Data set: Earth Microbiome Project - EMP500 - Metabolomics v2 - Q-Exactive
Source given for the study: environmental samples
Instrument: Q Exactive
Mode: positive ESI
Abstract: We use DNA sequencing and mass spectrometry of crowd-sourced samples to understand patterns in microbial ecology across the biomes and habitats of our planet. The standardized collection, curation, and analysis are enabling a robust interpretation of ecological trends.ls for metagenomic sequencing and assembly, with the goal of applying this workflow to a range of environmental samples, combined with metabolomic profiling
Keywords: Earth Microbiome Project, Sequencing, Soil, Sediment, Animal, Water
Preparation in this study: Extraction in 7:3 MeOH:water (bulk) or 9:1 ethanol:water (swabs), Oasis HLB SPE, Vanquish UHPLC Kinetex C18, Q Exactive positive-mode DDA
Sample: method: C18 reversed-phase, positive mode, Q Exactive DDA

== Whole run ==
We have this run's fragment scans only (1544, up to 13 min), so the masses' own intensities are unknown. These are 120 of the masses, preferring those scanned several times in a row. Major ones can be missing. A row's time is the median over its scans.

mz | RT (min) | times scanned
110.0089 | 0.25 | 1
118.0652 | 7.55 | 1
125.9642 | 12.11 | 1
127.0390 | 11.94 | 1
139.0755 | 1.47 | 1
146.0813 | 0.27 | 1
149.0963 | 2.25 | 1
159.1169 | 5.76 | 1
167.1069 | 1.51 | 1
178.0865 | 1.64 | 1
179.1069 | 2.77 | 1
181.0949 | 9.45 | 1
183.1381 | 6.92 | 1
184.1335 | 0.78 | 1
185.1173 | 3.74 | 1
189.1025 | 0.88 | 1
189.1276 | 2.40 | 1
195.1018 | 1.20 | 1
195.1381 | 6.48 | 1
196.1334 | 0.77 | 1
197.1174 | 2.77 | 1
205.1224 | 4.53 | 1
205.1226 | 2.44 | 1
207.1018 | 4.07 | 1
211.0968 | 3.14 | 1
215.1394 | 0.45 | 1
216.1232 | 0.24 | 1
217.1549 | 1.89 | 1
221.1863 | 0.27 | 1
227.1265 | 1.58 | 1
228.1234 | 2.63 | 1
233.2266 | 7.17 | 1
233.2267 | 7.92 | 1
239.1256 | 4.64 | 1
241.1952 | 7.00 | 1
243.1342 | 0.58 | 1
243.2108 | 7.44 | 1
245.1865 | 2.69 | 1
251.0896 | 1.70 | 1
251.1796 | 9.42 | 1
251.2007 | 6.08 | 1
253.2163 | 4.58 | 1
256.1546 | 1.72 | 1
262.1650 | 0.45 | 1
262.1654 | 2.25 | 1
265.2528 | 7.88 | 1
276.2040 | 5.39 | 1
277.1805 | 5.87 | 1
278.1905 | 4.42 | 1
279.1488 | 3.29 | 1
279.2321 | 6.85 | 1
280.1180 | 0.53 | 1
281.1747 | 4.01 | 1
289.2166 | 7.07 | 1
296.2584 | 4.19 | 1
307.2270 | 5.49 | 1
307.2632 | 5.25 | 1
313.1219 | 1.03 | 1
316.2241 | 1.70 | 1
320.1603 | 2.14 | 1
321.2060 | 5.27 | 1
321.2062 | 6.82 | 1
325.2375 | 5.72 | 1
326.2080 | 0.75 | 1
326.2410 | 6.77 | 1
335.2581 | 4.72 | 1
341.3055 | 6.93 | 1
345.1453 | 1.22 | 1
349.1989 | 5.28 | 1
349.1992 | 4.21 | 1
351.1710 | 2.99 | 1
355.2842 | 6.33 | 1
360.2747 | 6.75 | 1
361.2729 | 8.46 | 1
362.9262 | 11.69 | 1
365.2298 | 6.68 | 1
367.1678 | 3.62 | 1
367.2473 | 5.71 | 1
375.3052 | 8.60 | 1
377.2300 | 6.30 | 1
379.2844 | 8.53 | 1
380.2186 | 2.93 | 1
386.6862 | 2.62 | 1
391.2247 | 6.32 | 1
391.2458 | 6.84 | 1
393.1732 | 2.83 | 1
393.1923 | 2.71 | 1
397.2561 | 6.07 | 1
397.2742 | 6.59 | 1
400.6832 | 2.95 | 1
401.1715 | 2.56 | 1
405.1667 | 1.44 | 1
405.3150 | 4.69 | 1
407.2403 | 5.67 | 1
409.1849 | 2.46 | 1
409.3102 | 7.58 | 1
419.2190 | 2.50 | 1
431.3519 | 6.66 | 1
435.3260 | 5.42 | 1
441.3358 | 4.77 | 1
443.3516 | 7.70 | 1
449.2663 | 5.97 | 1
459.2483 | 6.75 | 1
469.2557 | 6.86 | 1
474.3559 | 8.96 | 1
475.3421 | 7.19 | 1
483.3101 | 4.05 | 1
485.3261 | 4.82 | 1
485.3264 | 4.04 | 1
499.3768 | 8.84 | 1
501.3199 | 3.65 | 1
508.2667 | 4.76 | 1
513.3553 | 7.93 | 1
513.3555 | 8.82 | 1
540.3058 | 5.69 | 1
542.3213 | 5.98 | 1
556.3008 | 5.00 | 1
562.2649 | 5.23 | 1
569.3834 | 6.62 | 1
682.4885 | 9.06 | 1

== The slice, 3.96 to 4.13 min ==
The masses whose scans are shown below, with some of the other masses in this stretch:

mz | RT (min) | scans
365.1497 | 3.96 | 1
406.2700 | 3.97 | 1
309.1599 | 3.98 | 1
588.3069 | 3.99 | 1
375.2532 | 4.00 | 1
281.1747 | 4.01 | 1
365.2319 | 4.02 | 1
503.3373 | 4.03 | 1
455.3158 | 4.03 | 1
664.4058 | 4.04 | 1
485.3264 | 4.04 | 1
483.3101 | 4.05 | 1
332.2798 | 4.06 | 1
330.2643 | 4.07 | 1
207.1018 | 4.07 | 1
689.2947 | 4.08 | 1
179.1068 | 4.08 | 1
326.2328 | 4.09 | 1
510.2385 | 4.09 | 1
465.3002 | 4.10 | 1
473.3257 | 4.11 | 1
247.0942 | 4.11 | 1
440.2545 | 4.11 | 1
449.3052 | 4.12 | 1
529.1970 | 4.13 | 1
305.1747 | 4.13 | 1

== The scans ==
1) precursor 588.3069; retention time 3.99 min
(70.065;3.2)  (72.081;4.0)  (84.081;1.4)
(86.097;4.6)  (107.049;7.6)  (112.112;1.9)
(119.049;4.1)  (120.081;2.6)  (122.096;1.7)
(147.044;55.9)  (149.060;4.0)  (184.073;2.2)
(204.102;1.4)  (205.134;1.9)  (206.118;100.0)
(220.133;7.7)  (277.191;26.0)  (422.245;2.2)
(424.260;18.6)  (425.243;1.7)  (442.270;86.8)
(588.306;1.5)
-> Fragments with one fitting formula: 107.049 C7H7O+. Ranked ion formulas (unconfirmed): C34H42N3O6+ 0.31. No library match.

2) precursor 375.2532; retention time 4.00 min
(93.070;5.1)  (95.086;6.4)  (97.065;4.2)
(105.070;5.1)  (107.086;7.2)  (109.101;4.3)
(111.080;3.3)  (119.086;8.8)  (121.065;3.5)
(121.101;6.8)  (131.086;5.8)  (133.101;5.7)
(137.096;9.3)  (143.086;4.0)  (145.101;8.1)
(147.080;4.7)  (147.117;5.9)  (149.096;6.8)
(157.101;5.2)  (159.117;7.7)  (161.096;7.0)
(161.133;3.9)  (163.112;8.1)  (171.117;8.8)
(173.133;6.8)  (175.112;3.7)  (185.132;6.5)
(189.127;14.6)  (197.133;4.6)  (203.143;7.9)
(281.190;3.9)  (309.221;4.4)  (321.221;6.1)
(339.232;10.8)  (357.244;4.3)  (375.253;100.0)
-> Ion C23H35O4+, likely [M+H]+ of C23H34O4; structure open. (p = 0.90). Likely class: Steroids and steroid derivatives.
Possible structures for C23H34O4 [M+H]+ (probability): CC1CC2C(C(O)CC3(C)C2CC(C)C3C(=O)CO)C2(C)CCC(=O)C=C12 (0.11); CC1CC2C3CC(C)(O)C4=CC(=O)CCC4(C)C3CCC2(C)C1C(=O)CO (0.04); other (0.85)
Peaks: 93.070 = C7H9+; 95.086 = C7H11+; 97.065 = C6H9O+; 105.070 = C8H9+; 107.086 = C8H11+; 109.101 = C8H13+; 111.080 = C7H11O+; 119.086 = C9H11+; 121.065 = C8H9O+; 131.086 = C10H11+; 137.096 = C9H13O+; 143.086 = C11H11+; 145.101 = C11H13+; 147.080 = C10H11O+; 149.096 = C10H13O+; 157.101 = C12H13+; 159.117 = C12H15+; 161.096 = C11H13O+; 161.133 = C12H17+; 163.112 = C11H15O+; 171.117 = C13H15+; 173.133 = C13H17+; 175.112 = C12H15O+; 185.132 = C14H17+; 189.127 = C13H17O+; 197.133 = C15H17+; 203.143 = C14H19O+; 281.190 = C20H25O+; 309.221 = C22H29O+; 321.221 = C23H29O+ (3 H2O lost); 339.232 = C23H31O2+ (2 H2O lost); 375.253 = C23H35O4+ (precursor)

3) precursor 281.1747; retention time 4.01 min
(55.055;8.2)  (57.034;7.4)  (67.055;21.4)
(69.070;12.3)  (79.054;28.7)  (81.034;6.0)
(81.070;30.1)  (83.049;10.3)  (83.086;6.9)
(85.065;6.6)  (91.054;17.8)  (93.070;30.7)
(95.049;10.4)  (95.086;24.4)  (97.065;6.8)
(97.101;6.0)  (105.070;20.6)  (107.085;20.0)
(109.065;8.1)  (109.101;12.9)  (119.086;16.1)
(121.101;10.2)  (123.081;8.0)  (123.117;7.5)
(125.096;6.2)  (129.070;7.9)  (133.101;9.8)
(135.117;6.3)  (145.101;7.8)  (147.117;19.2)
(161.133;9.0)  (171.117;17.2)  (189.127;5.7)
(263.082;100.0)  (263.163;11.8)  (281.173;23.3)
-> Ion formula C16H25O4+; adduct and structure open. (p = 1.00).
Peaks: 55.055 = C4H7+; 57.034 = C3H5O+; 67.055 = C5H7+; 69.070 = C5H9+; 79.054 = C6H7+; 81.034 = C5H5O+; 81.070 = C6H9+; 83.049 = C5H7O+; 83.086 = C6H11+; 85.065 = C5H9O+; 91.054 = C7H7+; 93.070 = C7H9+; 95.049 = C6H7O+; 95.086 = C7H11+; 97.065 = C6H9O+; 97.101 = C7H13+; 105.070 = C8H9+; 107.085 = C8H11+; 109.065 = C7H9O+; 109.101 = C8H13+; 119.086 = C9H11+; 123.081 = C8H11O+; 123.117 = C9H15+; 125.096 = C8H13O+; 129.070 = C10H9+; 145.101 = C11H13+; 161.133 = C12H17+; 171.117 = C13H15+; 189.127 = C13H17O+ (C3H8O3 lost); 263.163 = C16H23O3+ (H2O lost); 281.173 = C16H25O4+ (precursor)

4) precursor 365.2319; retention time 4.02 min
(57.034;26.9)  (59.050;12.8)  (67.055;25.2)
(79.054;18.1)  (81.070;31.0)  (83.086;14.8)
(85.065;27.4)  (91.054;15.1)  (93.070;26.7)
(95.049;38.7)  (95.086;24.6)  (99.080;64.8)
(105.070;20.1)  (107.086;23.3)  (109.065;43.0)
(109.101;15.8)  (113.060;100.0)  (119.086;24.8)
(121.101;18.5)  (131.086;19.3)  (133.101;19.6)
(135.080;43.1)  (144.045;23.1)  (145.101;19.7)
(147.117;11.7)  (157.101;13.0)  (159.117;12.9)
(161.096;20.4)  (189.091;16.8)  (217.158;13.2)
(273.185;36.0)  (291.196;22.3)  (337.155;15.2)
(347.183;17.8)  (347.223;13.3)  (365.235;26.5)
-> Ion formula C21H33O5+; adduct and structure open. (p = 0.99).
Peaks: 57.034 = C3H5O+; 59.050 = C3H7O+; 67.055 = C5H7+; 79.054 = C6H7+; 81.070 = C6H9+; 83.086 = C6H11+; 85.065 = C5H9O+; 91.054 = C7H7+; 93.070 = C7H9+; 95.049 = C6H7O+; 95.086 = C7H11+; 99.080 = C6H11O+; 105.070 = C8H9+; 107.086 = C8H11+; 109.065 = C7H9O+; 109.101 = C8H13+; 113.060 = C6H9O2+; 119.086 = C9H11+; 131.086 = C10H11+; 135.080 = C9H11O+; 145.101 = C11H13+; 157.101 = C12H13+; 159.117 = C12H15+; 161.096 = C11H13O+; 189.091 = C12H13O2+; 217.158 = C15H21O+; 273.185 = C18H25O2+ (C3H8O3 lost); 291.196 = C18H27O3+ (C3H6O2 lost); 347.223 = C21H31O4+ (H2O lost); 365.235 = C21H33O5+ (precursor)

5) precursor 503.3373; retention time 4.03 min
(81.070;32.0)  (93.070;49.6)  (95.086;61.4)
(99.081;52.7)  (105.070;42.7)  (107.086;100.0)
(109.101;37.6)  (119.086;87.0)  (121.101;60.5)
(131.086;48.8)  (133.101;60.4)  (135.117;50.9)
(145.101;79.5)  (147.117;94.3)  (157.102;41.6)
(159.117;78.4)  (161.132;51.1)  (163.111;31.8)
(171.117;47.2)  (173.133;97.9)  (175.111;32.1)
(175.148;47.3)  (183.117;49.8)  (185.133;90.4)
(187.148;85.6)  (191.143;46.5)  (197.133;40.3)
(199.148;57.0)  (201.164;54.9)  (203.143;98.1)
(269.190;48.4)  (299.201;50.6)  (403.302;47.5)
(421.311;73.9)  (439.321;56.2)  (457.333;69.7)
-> Ion C30H47O6+, likely [M+H]+ of C30H46O6; structure open. (p = 0.91).
Peaks: 81.070 = C6H9+; 93.070 = C7H9+; 95.086 = C7H11+; 99.081 = C6H11O+; 105.070 = C8H9+; 107.086 = C8H11+; 109.101 = C8H13+; 119.086 = C9H11+; 131.086 = C10H11+; 145.101 = C11H13+; 157.102 = C12H13+; 159.117 = C12H15+; 161.132 = C12H17+; 163.111 = C11H15O+; 171.117 = C13H15+; 173.133 = C13H17+; 175.111 = C12H15O+; 175.148 = C13H19+; 183.117 = C14H15+; 185.133 = C14H17+; 187.148 = C14H19+; 191.143 = C13H19O+; 197.133 = C15H17+; 199.148 = C15H19+; 201.164 = C15H21+; 203.143 = C14H19O+; 269.190 = C19H25O+; 299.201 = C20H27O2+; 421.311 = C29H41O2+; 439.321 = C29H43O3+ (CH2O2 + H2O lost); 457.333 = C29H45O4+ (CH2O2 lost)

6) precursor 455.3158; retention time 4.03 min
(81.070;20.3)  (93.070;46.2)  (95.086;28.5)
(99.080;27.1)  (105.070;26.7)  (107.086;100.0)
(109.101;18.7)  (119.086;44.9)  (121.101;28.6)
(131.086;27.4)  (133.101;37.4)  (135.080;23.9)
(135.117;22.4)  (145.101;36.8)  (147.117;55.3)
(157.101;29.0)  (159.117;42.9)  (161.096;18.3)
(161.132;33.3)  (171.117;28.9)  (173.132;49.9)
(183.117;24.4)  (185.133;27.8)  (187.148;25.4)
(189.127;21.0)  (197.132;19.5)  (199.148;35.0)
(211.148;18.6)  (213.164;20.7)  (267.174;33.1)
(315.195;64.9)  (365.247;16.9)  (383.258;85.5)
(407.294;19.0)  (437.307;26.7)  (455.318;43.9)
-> Ion formula C29H43O4+; adduct and structure open. (p = 0.98).
Peaks: 81.070 = C6H9+; 93.070 = C7H9+; 95.086 = C7H11+; 99.080 = C6H11O+; 105.070 = C8H9+; 107.086 = C8H11+; 109.101 = C8H13+; 119.086 = C9H11+; 131.086 = C10H11+; 135.080 = C9H11O+; 145.101 = C11H13+; 157.101 = C12H13+; 159.117 = C12H15+; 161.096 = C11H13O+; 161.132 = C12H17+; 171.117 = C13H15+; 173.132 = C13H17+; 183.117 = C14H15+; 185.133 = C14H17+; 187.148 = C14H19+; 189.127 = C13H17O+; 197.132 = C15H17+; 199.148 = C15H19+; 211.148 = C16H19+; 213.164 = C16H21+; 267.174 = C19H23O+; 315.195 = C20H27O3+; 365.247 = C25H33O2+ (C4H10O2 lost); 383.258 = C25H35O3+ (C4H8O lost); 407.294 = C28H39O2+ (CH4O2 lost); 437.307 = C29H41O3+ (H2O lost); 455.318 = C29H43O4+ (precursor)

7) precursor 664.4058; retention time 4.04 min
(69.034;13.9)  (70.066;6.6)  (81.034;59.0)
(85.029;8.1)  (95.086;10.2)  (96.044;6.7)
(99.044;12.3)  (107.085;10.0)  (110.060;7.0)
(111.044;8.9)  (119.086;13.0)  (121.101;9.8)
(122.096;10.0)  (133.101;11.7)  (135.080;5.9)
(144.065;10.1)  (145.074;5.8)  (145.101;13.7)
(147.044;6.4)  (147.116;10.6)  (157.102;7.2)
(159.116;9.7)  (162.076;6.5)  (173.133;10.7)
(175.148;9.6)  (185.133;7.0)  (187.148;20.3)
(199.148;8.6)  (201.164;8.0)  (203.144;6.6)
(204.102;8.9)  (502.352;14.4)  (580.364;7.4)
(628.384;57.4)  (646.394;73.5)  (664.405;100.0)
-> Ion formula C36H58NO10+; adduct and structure open. (p = 0.93).
Peaks: 69.034 = C4H5O+; 70.066 = C4H8N+; 81.034 = C5H5O+; 85.029 = C4H5O2+; 95.086 = C7H11+; 96.044 = C5H6NO+; 99.044 = C5H7O2+; 107.085 = C8H11+; 110.060 = C6H8NO+; 111.044 = C6H7O2+; 119.086 = C9H11+; 122.096 = C8H12N+; 135.080 = C9H11O+; 144.065 = C6H10NO3+; 145.101 = C11H13+; 147.044 = C9H7O2+; 157.102 = C12H13+; 159.116 = C12H15+; 162.076 = C6H12NO4+; 173.133 = C13H17+; 175.148 = C13H19+; 185.133 = C14H17+; 187.148 = C14H19+; 199.148 = C15H19+; 201.164 = C15H21+; 203.144 = C14H19O+; 204.102 = C12H14NO2+; 502.352 = C30H48NO5+; 580.364 = C35H50NO6+; 628.384 = C36H54NO8+ (2 H2O lost); 646.394 = C36H56NO9+ (H2O lost); 664.405 = C36H58NO10+ (precursor)

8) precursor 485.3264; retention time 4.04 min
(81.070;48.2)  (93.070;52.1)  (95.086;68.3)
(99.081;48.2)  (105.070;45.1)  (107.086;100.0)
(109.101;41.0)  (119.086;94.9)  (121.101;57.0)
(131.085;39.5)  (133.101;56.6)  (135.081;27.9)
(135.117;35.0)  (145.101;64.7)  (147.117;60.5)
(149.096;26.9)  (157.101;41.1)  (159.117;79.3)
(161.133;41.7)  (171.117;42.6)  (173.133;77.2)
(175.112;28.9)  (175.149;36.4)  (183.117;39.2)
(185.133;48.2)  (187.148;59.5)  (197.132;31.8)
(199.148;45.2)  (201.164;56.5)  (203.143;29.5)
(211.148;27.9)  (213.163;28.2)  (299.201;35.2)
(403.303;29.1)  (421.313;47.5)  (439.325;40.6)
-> Comes out with scan 5, and the two masses fit one molecule, C30H46O6, as [M+H]+ there and [M+H-H2O]+ here. So this ion is probably C30H45O5+.
Peaks: 81.070 = C6H9+; 93.070 = C7H9+; 95.086 = C7H11+; 105.070 = C8H9+; 107.086 = C8H11+; 109.101 = C8H13+; 119.086 = C9H11+; 131.085 = C10H11+; 135.081 = C9H11O+; 145.101 = C11H13+; 149.096 = C10H13O+; 157.101 = C12H13+; 159.117 = C12H15+; 161.133 = C12H17+; 171.117 = C13H15+; 173.133 = C13H17+; 175.112 = C12H15O+; 175.149 = C13H19+; 183.117 = C14H15+; 185.133 = C14H17+; 187.148 = C14H19+; 197.132 = C15H17+; 199.148 = C15H19+; 201.164 = C15H21+; 211.148 = C16H19+; 213.163 = C16H21+

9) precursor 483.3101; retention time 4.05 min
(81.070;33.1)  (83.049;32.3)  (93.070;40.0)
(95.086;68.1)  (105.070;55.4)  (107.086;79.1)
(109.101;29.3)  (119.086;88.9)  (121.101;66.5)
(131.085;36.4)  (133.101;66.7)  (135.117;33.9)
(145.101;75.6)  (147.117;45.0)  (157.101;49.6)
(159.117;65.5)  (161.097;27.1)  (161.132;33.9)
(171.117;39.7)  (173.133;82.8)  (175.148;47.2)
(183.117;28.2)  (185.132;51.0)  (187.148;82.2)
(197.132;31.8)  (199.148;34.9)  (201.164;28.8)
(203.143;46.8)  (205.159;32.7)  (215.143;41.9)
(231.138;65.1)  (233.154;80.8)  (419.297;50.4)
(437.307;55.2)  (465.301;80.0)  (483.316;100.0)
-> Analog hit: a known compound | CC1(C(=O)O)CCC2(C)CCC3(C)C(=C2C1)CC(=O)C1C2(C)CCC(=O)C(C)(C)C2CCC13C | [M+H]+ | delta +13.9793 | +O -H2. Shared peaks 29, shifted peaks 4. Formula C30H42O5, [M+H]+. The link is tentative.
Peaks: 81.070 = C6H9+; 83.049 = C5H7O+; 93.070 = C7H9+; 95.086 = C7H11+; 105.070 = C8H9+; 107.086 = C8H11+; 109.101 = C8H13+; 119.086 = C9H11+; 131.085 = C10H11+; 145.101 = C11H13+; 157.101 = C12H13+; 159.117 = C12H15+; 161.097 = C11H13O+; 161.132 = C12H17+; 171.117 = C13H15+; 173.133 = C13H17+; 175.148 = C13H19+; 187.148 = C14H19+; 197.132 = C15H17+; 199.148 = C15H19+; 203.143 = C14H19O+; 215.143 = C15H19O+; 231.138 = C15H19O2+; 465.301 = C30H41O4+ (H2O lost); 483.316 = C30H43O5+ (precursor)

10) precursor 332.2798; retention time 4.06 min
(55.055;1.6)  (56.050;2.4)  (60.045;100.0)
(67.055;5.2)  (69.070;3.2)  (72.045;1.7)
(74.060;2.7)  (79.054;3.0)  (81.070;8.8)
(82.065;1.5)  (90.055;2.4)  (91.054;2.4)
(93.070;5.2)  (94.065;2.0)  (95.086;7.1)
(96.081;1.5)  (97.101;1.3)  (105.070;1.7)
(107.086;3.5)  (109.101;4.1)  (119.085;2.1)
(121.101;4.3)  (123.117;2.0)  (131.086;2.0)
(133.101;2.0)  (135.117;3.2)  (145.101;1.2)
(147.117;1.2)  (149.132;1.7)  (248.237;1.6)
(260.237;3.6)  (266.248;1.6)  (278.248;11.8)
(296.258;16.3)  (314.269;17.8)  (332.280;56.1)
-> Ion C18H38NO4+, likely [M+H]+ of C18H37NO4; structure open. (p = 0.95).
Possible structures for C18H37NO4 [M+H]+ (probability): OCC(O)CCCCCCCCCCC1CCC(O)C(CO)N1 (0.14); other (0.86)
Peaks: 60.045 = C2H6NO+; 67.055 = C5H7+; 81.070 = C6H9+; 93.070 = C7H9+; 95.086 = C7H11+; 109.101 = C8H13+; 278.248 = C18H32NO+ (3 H2O lost); 296.258 = C18H34NO2+ (2 H2O lost); 314.269 = C18H36NO3+ (H2O lost); 332.280 = C18H38NO4+ (precursor)

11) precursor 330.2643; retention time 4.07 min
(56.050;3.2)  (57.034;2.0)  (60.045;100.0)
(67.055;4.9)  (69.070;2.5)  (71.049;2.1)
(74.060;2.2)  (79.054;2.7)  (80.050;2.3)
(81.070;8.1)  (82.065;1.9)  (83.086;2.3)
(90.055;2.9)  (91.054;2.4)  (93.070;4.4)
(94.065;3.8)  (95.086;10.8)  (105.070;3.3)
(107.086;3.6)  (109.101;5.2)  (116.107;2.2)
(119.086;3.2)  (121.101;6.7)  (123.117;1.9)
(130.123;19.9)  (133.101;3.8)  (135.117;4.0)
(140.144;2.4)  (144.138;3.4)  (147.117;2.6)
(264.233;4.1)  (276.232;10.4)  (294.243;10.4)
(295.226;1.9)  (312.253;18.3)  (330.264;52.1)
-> Ion C18H36NO4+, likely [M+H]+ of C18H35NO4; structure open. (p = 0.78).
Peaks: 60.045 = C2H6NO+; 67.055 = C5H7+; 81.070 = C6H9+; 93.070 = C7H9+; 95.086 = C7H11+; 109.101 = C8H13+; 130.123 = C7H16NO+; 264.233 = C17H30NO+; 276.232 = C18H30NO+ (3 H2O lost); 294.243 = C18H32NO2+ (2 H2O lost); 312.253 = C18H34NO3+ (H2O lost); 330.264 = C18H36NO4+ (precursor)

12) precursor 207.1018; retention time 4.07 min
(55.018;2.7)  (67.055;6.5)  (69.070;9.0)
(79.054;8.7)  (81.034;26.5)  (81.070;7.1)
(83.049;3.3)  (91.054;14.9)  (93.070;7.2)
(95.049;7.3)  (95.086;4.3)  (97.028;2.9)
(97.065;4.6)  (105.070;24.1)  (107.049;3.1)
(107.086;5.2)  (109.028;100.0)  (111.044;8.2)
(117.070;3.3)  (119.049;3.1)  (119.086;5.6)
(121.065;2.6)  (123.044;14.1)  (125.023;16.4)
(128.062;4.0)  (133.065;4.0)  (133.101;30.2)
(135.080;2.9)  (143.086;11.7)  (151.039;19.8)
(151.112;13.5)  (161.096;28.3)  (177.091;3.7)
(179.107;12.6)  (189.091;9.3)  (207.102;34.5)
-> Ion formula C12H15O3+; adduct and structure open. (p = 1.00).
Peaks: 67.055 = C5H7+; 69.070 = C5H9+; 79.054 = C6H7+; 81.034 = C5H5O+; 81.070 = C6H9+; 91.054 = C7H7+; 93.070 = C7H9+; 95.049 = C6H7O+; 95.086 = C7H11+; 97.065 = C6H9O+; 105.070 = C8H9+; 107.086 = C8H11+; 109.028 = C6H5O2+ (C6H10O lost); 111.044 = C6H7O2+ (C6H8O lost); 119.086 = C9H11+ (C3H4O3 lost); 123.044 = C7H7O2+ (C5H8O lost); 125.023 = C6H5O3+ (C6H10 lost); 133.065 = C9H9O+ (C3H6O2 lost); 143.086 = C11H11+ (CH2O2 + H2O lost); 151.039 = C8H7O3+ (C4H8 lost); 151.112 = C10H15O+ (C2O2 lost); 161.096 = C11H13O+ (CH2O2 lost); 179.107 = C11H15O2+ (CO lost); 189.091 = C12H13O2+ (H2O lost); 207.102 = C12H15O3+ (precursor)

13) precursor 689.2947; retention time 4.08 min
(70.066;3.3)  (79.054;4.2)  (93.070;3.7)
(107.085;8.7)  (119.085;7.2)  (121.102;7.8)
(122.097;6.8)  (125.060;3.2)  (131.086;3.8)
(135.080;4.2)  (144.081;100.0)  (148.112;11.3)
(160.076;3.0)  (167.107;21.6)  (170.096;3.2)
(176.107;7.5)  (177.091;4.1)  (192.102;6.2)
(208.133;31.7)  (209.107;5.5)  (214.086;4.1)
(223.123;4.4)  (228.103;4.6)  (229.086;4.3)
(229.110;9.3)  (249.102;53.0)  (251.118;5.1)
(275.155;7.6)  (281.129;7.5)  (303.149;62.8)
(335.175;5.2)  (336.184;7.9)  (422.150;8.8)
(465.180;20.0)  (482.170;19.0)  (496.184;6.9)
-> Fragments with one fitting formula: 167.107 C10H15O2+, 148.112 C10H14N+, 144.081 C10H10N+, 122.097 C8H12N+, 119.085 C9H11+, 107.085 C8H11+. No confident formula. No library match.

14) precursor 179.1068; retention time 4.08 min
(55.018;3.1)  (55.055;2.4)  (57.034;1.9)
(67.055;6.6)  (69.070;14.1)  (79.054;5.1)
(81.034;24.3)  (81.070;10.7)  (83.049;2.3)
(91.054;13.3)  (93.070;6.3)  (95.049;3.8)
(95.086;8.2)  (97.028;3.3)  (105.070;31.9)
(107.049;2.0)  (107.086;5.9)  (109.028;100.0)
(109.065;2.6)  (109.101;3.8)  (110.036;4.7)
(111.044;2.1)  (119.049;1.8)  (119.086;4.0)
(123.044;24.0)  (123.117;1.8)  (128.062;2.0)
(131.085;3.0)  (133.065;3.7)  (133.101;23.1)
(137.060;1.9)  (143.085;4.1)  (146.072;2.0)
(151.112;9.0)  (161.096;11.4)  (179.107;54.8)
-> Ion formula C11H15O2+; adduct and structure open. (p = 0.99).
Peaks: 67.055 = C5H7+; 69.070 = C5H9+; 79.054 = C6H7+; 81.034 = C5H5O+ (C6H10O lost); 81.070 = C6H9+ (C5H6O2 lost); 91.054 = C7H7+ (C4H8O2 lost); 93.070 = C7H9+ (C4H6O2 lost); 95.086 = C7H11+ (C4H4O2 lost); 105.070 = C8H9+ (C3H6O2 lost); 107.086 = C8H11+ (C3H4O2 lost); 109.028 = C6H5O2+ (C5H10 lost); 119.086 = C9H11+ (C2H4O2 lost); 123.044 = C7H7O2+ (C4H8 lost); 143.085 = C11H11+ (2 H2O lost); 151.112 = C10H15O+ (CO lost); 161.096 = C11H13O+ (H2O lost); 179.107 = C11H15O2+ (precursor)

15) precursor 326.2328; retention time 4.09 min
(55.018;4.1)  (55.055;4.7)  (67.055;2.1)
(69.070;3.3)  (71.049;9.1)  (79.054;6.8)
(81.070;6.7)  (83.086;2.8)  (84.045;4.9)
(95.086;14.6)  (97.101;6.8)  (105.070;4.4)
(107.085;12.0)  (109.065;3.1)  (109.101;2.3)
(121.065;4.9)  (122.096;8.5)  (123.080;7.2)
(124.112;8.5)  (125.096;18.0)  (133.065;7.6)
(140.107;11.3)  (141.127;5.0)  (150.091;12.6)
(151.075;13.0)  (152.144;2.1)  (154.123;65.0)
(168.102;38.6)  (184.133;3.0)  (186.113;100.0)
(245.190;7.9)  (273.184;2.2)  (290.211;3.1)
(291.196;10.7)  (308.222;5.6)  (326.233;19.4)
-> Ion C18H32NO4+, likely [M+H]+ of C18H31NO4; structure open. (p = 0.82).
Peaks: 55.018 = C3H3O+; 55.055 = C4H7+; 71.049 = C4H7O+; 79.054 = C6H7+; 81.070 = C6H9+; 84.045 = C4H6NO+; 95.086 = C7H11+; 97.101 = C7H13+; 105.070 = C8H9+; 107.085 = C8H11+; 121.065 = C8H9O+; 122.096 = C8H12N+; 123.080 = C8H11O+; 124.112 = C8H14N+; 125.096 = C8H13O+; 133.065 = C9H9O+; 140.107 = C8H14NO+; 141.127 = C9H17O+; 150.091 = C9H12NO+; 151.075 = C9H11O2+; 154.123 = C9H16NO+; 168.102 = C9H14NO2+; 186.113 = C9H16NO3+; 245.190 = C17H25O+; 291.196 = C18H27O3+ (H2O + NH3 lost); 308.222 = C18H30NO3+ (H2O lost); 326.233 = C18H32NO4+ (precursor)

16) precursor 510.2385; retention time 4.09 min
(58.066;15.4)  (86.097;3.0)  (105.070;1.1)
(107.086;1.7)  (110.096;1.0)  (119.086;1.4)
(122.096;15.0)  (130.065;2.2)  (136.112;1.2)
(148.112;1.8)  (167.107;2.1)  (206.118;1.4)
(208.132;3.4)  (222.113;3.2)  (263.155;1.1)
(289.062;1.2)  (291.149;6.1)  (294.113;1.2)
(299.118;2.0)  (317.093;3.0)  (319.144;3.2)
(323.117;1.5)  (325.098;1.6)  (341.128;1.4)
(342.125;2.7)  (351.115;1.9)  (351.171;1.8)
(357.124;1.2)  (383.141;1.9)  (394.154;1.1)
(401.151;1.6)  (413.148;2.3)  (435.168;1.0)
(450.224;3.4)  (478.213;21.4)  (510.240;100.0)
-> Losses from the precursor: CH4O to 478.213. Fragments with one fitting formula: 167.107 C10H15O2+, 148.112 C10H14N+, 136.112 C9H14N+, 130.065 C9H8N+, 122.096 C8H12N+, 119.086 C9H11+, 107.086 C8H11+, 86.097 C5H12N+, 58.066 C3H8N+. No confident formula. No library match.

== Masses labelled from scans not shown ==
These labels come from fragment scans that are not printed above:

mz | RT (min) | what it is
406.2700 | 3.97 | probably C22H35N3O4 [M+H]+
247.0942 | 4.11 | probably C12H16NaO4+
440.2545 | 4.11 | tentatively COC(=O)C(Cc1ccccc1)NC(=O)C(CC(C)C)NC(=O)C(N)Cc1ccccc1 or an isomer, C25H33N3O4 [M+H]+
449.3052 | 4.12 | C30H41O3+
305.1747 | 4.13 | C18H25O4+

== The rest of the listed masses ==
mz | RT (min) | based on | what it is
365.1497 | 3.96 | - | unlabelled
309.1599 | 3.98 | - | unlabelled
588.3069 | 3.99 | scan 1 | unlabelled
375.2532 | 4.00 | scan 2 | probably C23H34O4 [M+H]+
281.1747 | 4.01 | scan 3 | C16H25O4+
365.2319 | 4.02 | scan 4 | C21H33O5+
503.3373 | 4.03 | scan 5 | probably C30H46O6 [M+H]+
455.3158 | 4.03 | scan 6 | C29H43O4+
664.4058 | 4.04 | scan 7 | C36H58NO10+
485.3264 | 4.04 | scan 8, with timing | probably [M+H-H2O]+ of the molecule that gives 503.3373 (C30H46O6)
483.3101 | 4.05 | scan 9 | probably C30H42O5 [M+H]+
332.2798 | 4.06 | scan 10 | probably C18H37NO4 [M+H]+
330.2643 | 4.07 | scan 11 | probably C18H35NO4 [M+H]+
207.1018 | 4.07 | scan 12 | C12H15O3+
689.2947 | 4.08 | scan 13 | unlabelled
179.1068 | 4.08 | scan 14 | C11H15O2+
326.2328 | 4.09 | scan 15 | probably C18H31NO4 [M+H]+
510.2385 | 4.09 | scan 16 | unlabelled
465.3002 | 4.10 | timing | probably [M+H-H2O]+ of the molecule that gives 483.3101 (C30H42O5)
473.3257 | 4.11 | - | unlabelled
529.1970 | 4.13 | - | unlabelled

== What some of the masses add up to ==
- At 4.03 min, 2 masses probably come from one molecule, C30H46O6: 503.3373 [M+H]+ and 485.3264 [M+H-H2O]+.
- At 4.05 min, 2 masses probably come from one molecule, C30H42O5: 483.3101 [M+H]+ and 465.3002 [M+H-H2O]+.